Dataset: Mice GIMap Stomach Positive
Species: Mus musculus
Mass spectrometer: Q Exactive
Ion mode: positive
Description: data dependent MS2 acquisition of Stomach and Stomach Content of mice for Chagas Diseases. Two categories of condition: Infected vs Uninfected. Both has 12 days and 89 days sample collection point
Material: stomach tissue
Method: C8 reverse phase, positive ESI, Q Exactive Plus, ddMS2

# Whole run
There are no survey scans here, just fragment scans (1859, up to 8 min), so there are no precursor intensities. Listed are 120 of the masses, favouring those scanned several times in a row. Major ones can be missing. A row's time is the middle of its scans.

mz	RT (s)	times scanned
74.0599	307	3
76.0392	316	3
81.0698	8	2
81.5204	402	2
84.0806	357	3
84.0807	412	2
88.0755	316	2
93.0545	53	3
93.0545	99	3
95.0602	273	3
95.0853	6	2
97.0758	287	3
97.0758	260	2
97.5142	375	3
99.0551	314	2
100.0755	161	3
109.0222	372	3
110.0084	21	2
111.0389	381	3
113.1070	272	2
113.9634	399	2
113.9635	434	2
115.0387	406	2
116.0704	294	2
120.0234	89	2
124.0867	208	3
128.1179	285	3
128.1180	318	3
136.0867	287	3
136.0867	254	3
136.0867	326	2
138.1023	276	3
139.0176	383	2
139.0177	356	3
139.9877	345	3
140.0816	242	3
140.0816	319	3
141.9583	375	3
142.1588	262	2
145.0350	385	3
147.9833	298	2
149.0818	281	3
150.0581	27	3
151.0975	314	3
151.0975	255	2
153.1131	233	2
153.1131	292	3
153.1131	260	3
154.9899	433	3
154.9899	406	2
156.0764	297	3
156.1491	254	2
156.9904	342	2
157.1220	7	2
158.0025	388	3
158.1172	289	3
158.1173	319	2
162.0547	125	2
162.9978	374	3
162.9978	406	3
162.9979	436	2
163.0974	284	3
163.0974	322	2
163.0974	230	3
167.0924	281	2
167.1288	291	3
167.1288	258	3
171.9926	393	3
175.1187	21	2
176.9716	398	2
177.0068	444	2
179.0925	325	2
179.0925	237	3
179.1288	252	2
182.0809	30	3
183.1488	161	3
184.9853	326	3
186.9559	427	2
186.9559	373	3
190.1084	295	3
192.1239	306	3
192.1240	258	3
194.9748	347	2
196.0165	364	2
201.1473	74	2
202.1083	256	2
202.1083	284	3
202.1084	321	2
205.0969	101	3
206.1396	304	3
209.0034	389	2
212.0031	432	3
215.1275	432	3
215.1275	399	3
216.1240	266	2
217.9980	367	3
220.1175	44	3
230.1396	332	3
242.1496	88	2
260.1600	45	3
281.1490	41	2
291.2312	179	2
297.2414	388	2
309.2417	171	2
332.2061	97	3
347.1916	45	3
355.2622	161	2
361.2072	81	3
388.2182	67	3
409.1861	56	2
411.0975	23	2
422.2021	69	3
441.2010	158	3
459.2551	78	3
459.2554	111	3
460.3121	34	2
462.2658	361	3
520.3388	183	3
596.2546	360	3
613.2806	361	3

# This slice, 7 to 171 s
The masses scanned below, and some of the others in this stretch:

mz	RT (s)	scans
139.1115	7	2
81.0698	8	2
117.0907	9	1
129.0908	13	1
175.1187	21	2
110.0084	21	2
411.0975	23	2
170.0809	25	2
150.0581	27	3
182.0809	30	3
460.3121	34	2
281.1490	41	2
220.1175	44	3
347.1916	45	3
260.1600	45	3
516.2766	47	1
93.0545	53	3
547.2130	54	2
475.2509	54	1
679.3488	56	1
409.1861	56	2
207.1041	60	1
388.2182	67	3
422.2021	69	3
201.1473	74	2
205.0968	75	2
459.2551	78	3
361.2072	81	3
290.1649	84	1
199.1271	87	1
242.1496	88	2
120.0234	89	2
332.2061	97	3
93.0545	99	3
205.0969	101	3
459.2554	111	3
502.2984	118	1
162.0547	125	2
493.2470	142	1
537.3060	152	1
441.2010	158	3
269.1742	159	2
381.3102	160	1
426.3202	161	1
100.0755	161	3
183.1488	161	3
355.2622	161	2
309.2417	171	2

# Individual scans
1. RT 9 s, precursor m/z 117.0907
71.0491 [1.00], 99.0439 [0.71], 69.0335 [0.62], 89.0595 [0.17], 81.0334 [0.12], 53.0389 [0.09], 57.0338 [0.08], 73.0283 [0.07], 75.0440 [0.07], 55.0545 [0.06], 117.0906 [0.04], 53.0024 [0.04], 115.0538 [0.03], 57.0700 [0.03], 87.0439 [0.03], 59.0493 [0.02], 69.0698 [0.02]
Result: Precursor loses C2H4 to 89.0595, C2H6O to 71.0491. The ion is C6H13O2+. A better scan would help confirm this. Confidence 0.98.
Structure candidates for C6H12O2 [M+H]+, most likely first:
  hexanoate, CCCCCC(=O)O: 0.32
  Butyl acetate, CCCCOC(C)=O: 0.20
  3-methyl-3-propyldioxetane, CCCC1(C)COO1: 0.10
  none of these: 0.38

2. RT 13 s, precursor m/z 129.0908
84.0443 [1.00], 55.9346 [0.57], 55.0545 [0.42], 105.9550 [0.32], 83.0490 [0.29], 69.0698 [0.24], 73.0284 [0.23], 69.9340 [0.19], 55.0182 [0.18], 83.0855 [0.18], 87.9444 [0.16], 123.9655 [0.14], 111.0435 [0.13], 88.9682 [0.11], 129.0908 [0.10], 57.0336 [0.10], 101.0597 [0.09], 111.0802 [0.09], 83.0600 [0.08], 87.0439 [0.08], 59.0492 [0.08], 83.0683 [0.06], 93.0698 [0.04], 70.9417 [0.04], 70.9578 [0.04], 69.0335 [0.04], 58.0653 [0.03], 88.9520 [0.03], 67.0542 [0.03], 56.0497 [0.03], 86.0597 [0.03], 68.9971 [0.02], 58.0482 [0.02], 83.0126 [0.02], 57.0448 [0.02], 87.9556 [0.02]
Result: Precursor loses CH2O2 to 83.0855, C2H6O to 83.0490, C4H8 to 73.0284, C2H4O2 to 69.0698. Fragment formulas: 83.0490 C5H7O+, 69.0698 C5H9+, 55.0545 C4H7+. The ion is C7H13O2+.

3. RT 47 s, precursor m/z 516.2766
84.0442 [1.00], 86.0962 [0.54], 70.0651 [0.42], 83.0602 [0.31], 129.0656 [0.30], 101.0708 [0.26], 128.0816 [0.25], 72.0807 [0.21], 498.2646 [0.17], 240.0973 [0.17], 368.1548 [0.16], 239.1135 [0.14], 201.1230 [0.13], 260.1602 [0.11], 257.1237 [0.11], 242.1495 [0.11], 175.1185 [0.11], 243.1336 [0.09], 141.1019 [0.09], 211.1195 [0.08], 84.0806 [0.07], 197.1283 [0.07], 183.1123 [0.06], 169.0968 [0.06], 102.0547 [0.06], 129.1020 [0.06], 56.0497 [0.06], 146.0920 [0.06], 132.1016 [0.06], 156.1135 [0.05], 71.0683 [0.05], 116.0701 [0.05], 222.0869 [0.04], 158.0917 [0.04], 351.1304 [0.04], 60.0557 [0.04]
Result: Small ions: 129.0656 C5H9N2O2+, 86.0962 C5H12N+, 84.0442 C4H6NO+, 83.0602 C4H7N2+, 70.0651 C4H8N+. Possible markers: 86.0962 (leucine or isoleucine immonium), 84.0442 (glutamate or glutamine fragment), 70.0651 (proline immonium).

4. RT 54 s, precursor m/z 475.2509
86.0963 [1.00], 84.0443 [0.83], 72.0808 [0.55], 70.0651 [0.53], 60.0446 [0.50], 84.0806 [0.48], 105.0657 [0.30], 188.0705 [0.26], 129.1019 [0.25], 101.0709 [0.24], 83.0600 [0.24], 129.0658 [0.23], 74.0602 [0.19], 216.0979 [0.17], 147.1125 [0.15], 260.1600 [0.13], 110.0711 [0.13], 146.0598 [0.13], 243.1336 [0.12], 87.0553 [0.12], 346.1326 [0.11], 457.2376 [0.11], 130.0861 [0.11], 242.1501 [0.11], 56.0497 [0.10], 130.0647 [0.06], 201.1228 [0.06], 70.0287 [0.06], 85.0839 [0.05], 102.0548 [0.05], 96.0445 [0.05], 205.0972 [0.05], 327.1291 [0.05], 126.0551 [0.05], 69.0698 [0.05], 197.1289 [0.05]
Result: Likely formula C19H34N6O8 ([M+H]+, ion C19H35N6O8+). Confidence 0.88. Likely class: Polypeptides. A better scan would help confirm this.
Structure candidates for C19H34N6O8 [M+H]+, most likely first:
  CCC(C)C(NC(=O)C(N)CC(N)=O)C(=O)NC(CCC(N)=O)C(=O)NC(C(=O)O)C(C)O (in silico): 0.13
  none of these: 0.87

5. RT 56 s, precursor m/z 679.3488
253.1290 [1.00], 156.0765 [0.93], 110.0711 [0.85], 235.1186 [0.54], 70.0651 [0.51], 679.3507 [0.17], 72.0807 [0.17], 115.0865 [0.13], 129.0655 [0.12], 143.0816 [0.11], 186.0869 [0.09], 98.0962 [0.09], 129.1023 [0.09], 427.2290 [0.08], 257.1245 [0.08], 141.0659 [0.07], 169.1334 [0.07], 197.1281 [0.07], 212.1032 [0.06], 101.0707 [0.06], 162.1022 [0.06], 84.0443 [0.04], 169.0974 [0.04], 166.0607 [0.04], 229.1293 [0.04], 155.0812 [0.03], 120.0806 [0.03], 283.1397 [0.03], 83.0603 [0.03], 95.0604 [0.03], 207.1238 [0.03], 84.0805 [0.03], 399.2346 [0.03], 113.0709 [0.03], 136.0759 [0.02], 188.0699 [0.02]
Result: Fragments: 253.1290 C11H17N4O3+, 235.1186 C11H15N4O2+, 156.0765 C6H10N3O2+, 110.0711 C5H8N3+. Best ion formula, uncertain: C29H47N10O9+. Confidence 0.71.

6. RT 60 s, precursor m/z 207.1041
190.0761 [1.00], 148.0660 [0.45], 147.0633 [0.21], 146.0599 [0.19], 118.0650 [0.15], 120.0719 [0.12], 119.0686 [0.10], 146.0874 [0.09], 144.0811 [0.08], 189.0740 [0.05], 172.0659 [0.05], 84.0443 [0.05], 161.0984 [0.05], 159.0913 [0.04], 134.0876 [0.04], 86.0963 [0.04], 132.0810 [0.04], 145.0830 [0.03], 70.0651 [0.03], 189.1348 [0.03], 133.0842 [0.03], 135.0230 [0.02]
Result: Unknown.

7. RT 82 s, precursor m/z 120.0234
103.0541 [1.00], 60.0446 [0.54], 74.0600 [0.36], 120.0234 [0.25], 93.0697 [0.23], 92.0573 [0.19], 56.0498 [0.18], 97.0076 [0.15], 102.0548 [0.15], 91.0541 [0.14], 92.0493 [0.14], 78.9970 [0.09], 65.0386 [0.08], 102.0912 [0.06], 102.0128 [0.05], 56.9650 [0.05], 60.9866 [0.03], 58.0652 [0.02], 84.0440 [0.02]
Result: Small ions: 60.0446 C2H6NO+.

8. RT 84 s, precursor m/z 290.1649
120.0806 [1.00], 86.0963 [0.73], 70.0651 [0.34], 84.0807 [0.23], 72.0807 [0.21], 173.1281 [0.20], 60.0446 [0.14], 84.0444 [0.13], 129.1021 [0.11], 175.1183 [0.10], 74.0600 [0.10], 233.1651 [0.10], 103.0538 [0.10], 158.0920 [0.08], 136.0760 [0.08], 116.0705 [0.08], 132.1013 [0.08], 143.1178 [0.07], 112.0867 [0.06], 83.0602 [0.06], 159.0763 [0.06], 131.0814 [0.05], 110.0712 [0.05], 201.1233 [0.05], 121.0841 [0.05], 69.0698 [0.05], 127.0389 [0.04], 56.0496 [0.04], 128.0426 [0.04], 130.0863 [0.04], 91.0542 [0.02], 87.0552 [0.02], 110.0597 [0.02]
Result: Small ions: 120.0806 C8H10N+, 86.0963 C5H12N+, 84.0807 C5H10N+, 72.0807 C4H10N+, 70.0651 C4H8N+. Possible markers: 120.0806 (phenylalanine immonium), 86.0963 (leucine or isoleucine immonium), 84.0807 (lysine or pipecolate immonium). Ranked ion formulas (unconfirmed): C19H20N3+ 0.13.

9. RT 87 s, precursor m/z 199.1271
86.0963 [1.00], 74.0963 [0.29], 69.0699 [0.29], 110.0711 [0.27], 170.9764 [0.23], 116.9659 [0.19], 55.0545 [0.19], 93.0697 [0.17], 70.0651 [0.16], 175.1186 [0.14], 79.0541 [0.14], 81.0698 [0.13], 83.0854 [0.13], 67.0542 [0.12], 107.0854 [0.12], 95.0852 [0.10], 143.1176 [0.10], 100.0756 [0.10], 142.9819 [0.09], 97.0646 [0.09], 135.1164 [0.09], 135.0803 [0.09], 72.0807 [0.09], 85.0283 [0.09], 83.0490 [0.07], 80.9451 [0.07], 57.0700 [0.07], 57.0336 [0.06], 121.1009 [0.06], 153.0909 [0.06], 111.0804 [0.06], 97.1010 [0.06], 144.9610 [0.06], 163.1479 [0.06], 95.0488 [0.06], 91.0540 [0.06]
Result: Small ions: 93.0697 C7H9+, 86.0963 C5H12N+, 74.0963 C4H12N+, 69.0699 C5H9+, 55.0545 C4H7+. Possible markers: 86.0963 (leucine or isoleucine immonium).

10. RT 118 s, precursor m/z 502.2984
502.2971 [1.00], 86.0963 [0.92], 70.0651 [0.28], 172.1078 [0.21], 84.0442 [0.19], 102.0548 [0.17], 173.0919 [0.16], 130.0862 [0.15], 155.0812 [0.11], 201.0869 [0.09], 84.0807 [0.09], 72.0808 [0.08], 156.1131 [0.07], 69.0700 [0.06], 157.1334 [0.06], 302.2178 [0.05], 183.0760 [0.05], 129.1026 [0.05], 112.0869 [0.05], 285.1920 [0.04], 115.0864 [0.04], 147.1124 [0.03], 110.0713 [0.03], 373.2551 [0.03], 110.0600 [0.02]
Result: Small ions: 172.1078 C7H14N3O2+, 102.0548 C4H8NO2+, 86.0963 C5H12N+, 84.0442 C4H6NO+, 70.0651 C4H8N+. Possible markers: 86.0963 (leucine or isoleucine immonium), 84.0442 (glutamate or glutamine fragment), 70.0651 (proline immonium).

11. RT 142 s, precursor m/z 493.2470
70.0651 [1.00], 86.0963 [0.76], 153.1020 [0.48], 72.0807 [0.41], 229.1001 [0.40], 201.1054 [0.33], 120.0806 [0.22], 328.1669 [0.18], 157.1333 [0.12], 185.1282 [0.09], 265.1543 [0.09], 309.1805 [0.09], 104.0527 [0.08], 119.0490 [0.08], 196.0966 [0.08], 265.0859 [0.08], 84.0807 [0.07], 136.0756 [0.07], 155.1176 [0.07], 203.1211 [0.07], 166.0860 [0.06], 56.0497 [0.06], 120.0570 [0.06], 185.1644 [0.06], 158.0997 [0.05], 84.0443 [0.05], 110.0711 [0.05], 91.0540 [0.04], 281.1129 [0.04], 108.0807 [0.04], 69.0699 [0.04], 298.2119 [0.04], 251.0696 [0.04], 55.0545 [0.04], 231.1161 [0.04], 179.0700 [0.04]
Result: Likely formula C24H36N4O5S ([M+H]+, ion C24H37N4O5S+). Confidence 0.77.

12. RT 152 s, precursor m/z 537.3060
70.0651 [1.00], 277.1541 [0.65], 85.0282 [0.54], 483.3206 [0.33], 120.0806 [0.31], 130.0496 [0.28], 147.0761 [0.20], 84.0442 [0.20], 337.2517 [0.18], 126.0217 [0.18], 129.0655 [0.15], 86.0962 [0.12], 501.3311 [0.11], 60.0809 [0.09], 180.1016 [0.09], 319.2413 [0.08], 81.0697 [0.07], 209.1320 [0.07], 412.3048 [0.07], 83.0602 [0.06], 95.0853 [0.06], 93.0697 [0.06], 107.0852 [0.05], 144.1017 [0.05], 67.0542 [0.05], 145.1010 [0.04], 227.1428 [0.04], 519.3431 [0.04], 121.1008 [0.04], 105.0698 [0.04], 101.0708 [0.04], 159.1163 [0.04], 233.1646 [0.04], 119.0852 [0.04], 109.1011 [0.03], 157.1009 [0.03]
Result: Likely formula C30H40N4O5 ([M+H]+, ion C30H41N4O5+). A better scan would help confirm this. Confidence 0.91.

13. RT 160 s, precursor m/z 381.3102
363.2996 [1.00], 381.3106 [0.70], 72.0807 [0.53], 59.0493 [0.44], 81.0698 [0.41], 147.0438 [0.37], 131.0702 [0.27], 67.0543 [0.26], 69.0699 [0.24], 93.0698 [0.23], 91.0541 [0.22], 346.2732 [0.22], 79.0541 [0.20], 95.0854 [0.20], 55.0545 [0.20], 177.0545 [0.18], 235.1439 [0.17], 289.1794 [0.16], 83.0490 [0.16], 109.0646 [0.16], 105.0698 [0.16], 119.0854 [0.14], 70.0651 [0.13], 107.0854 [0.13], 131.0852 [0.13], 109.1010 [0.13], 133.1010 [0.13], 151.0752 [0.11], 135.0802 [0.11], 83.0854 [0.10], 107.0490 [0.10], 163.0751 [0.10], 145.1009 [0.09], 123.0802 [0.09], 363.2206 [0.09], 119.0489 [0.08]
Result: Fragment formulas: 363.2996 C22H39N2O2+, 147.0438 C9H7O2+, 131.0702 C6H11O3+, 81.0698 C6H9+, 72.0807 C4H10N+, 59.0493 C3H7O+. Best ion formula, uncertain: C22H41N2O3+. Confidence 0.56.

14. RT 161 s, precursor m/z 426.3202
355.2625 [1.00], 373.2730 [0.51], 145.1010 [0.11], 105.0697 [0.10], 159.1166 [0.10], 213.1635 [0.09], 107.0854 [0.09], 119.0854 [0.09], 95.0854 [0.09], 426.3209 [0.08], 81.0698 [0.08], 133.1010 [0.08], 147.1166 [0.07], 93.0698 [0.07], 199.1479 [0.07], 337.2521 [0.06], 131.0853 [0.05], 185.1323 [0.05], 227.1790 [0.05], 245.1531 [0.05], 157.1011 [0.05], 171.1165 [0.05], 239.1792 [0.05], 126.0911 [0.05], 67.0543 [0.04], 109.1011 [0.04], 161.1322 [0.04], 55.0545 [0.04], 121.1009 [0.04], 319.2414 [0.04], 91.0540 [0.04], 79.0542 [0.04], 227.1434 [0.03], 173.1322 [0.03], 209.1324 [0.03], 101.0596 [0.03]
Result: Assigned ions: 373.2730 C24H37O3+, 355.2625 C24H35O2+, 145.1010 C11H13+, 105.0697 C8H9+. Level 2: cholic acid | C24H40O5 | [M+NH4]+ | CC(CCC(=O)O)C1CCC2C3C(O)CC4CC(O)CCC4(C)C3CC(O)C12C. (Steroids and steroid derivatives)

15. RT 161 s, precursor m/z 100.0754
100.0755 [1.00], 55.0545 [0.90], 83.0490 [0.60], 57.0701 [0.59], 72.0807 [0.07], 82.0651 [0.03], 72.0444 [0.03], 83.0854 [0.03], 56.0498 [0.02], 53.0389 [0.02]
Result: The ion is C5H10NO+. Confidence 1.00.

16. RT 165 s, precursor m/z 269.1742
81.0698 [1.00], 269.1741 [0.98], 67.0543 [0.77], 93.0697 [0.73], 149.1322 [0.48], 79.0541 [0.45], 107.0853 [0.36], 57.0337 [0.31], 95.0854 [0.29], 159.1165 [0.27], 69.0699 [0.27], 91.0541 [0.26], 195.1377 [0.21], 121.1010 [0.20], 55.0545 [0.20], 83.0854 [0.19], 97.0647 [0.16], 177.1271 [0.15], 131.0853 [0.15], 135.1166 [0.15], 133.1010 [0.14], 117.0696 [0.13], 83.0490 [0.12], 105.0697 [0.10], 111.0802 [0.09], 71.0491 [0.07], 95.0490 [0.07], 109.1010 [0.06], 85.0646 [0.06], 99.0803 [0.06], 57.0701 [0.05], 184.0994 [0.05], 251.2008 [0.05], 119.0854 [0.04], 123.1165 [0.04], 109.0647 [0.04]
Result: The ion is C15H25O4+. Confidence 1.00.

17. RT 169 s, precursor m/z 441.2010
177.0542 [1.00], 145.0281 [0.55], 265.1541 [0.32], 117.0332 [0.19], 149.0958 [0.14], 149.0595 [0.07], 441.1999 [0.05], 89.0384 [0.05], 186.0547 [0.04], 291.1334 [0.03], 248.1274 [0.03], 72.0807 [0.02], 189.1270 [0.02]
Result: Formula C24H28N2O6, ion [M+H]+. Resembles Diferuloyl putrescine (COc1cc(C=CC(=O)NCCCCNC(=O)C=Cc2ccc(O)c(OC)c2)ccc1O) but not peak for peak; possibly an isomer. Class: Benzenoids > Phenols.

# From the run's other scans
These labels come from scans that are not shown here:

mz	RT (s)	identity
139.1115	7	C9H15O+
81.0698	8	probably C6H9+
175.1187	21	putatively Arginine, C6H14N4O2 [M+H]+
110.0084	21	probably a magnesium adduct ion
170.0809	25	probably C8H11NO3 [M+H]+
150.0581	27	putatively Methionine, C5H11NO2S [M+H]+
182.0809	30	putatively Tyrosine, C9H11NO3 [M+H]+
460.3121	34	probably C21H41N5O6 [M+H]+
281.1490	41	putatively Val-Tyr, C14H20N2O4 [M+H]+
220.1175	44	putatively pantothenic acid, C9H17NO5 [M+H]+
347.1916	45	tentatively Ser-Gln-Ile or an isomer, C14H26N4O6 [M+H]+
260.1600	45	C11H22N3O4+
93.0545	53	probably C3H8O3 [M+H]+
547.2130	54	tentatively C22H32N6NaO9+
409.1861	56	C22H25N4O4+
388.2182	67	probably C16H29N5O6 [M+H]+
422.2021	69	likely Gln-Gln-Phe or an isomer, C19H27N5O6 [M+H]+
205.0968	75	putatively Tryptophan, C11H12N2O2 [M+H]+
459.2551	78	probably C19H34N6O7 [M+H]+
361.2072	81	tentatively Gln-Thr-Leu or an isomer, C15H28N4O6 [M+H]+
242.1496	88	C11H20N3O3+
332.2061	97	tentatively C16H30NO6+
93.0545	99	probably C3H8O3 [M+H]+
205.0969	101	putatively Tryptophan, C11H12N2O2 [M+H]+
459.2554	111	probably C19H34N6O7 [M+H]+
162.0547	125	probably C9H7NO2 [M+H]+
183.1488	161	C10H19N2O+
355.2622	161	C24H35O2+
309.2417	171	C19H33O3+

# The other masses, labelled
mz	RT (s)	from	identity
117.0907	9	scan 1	probably C6H13O2+
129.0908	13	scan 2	probably C7H13O2+
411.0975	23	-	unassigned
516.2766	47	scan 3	unassigned
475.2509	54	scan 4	probably C19H34N6O8 [M+H]+
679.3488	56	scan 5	tentatively C29H47N10O9+
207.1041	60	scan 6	unassigned
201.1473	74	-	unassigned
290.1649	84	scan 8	unassigned
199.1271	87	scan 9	unassigned
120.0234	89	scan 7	unassigned
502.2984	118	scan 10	unassigned
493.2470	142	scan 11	probably C24H36N4O5S [M+H]+
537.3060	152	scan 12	probably C30H40N4O5 [M+H]+
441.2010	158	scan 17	tentatively Diferuloyl putrescine or an isomer, C24H28N2O6 [M+H]+
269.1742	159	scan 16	C15H25O4+
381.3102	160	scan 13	tentatively C22H41N2O3+
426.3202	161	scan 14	putatively cholic acid, C24H40O5 [M+NH4]+
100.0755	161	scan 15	C5H10NO+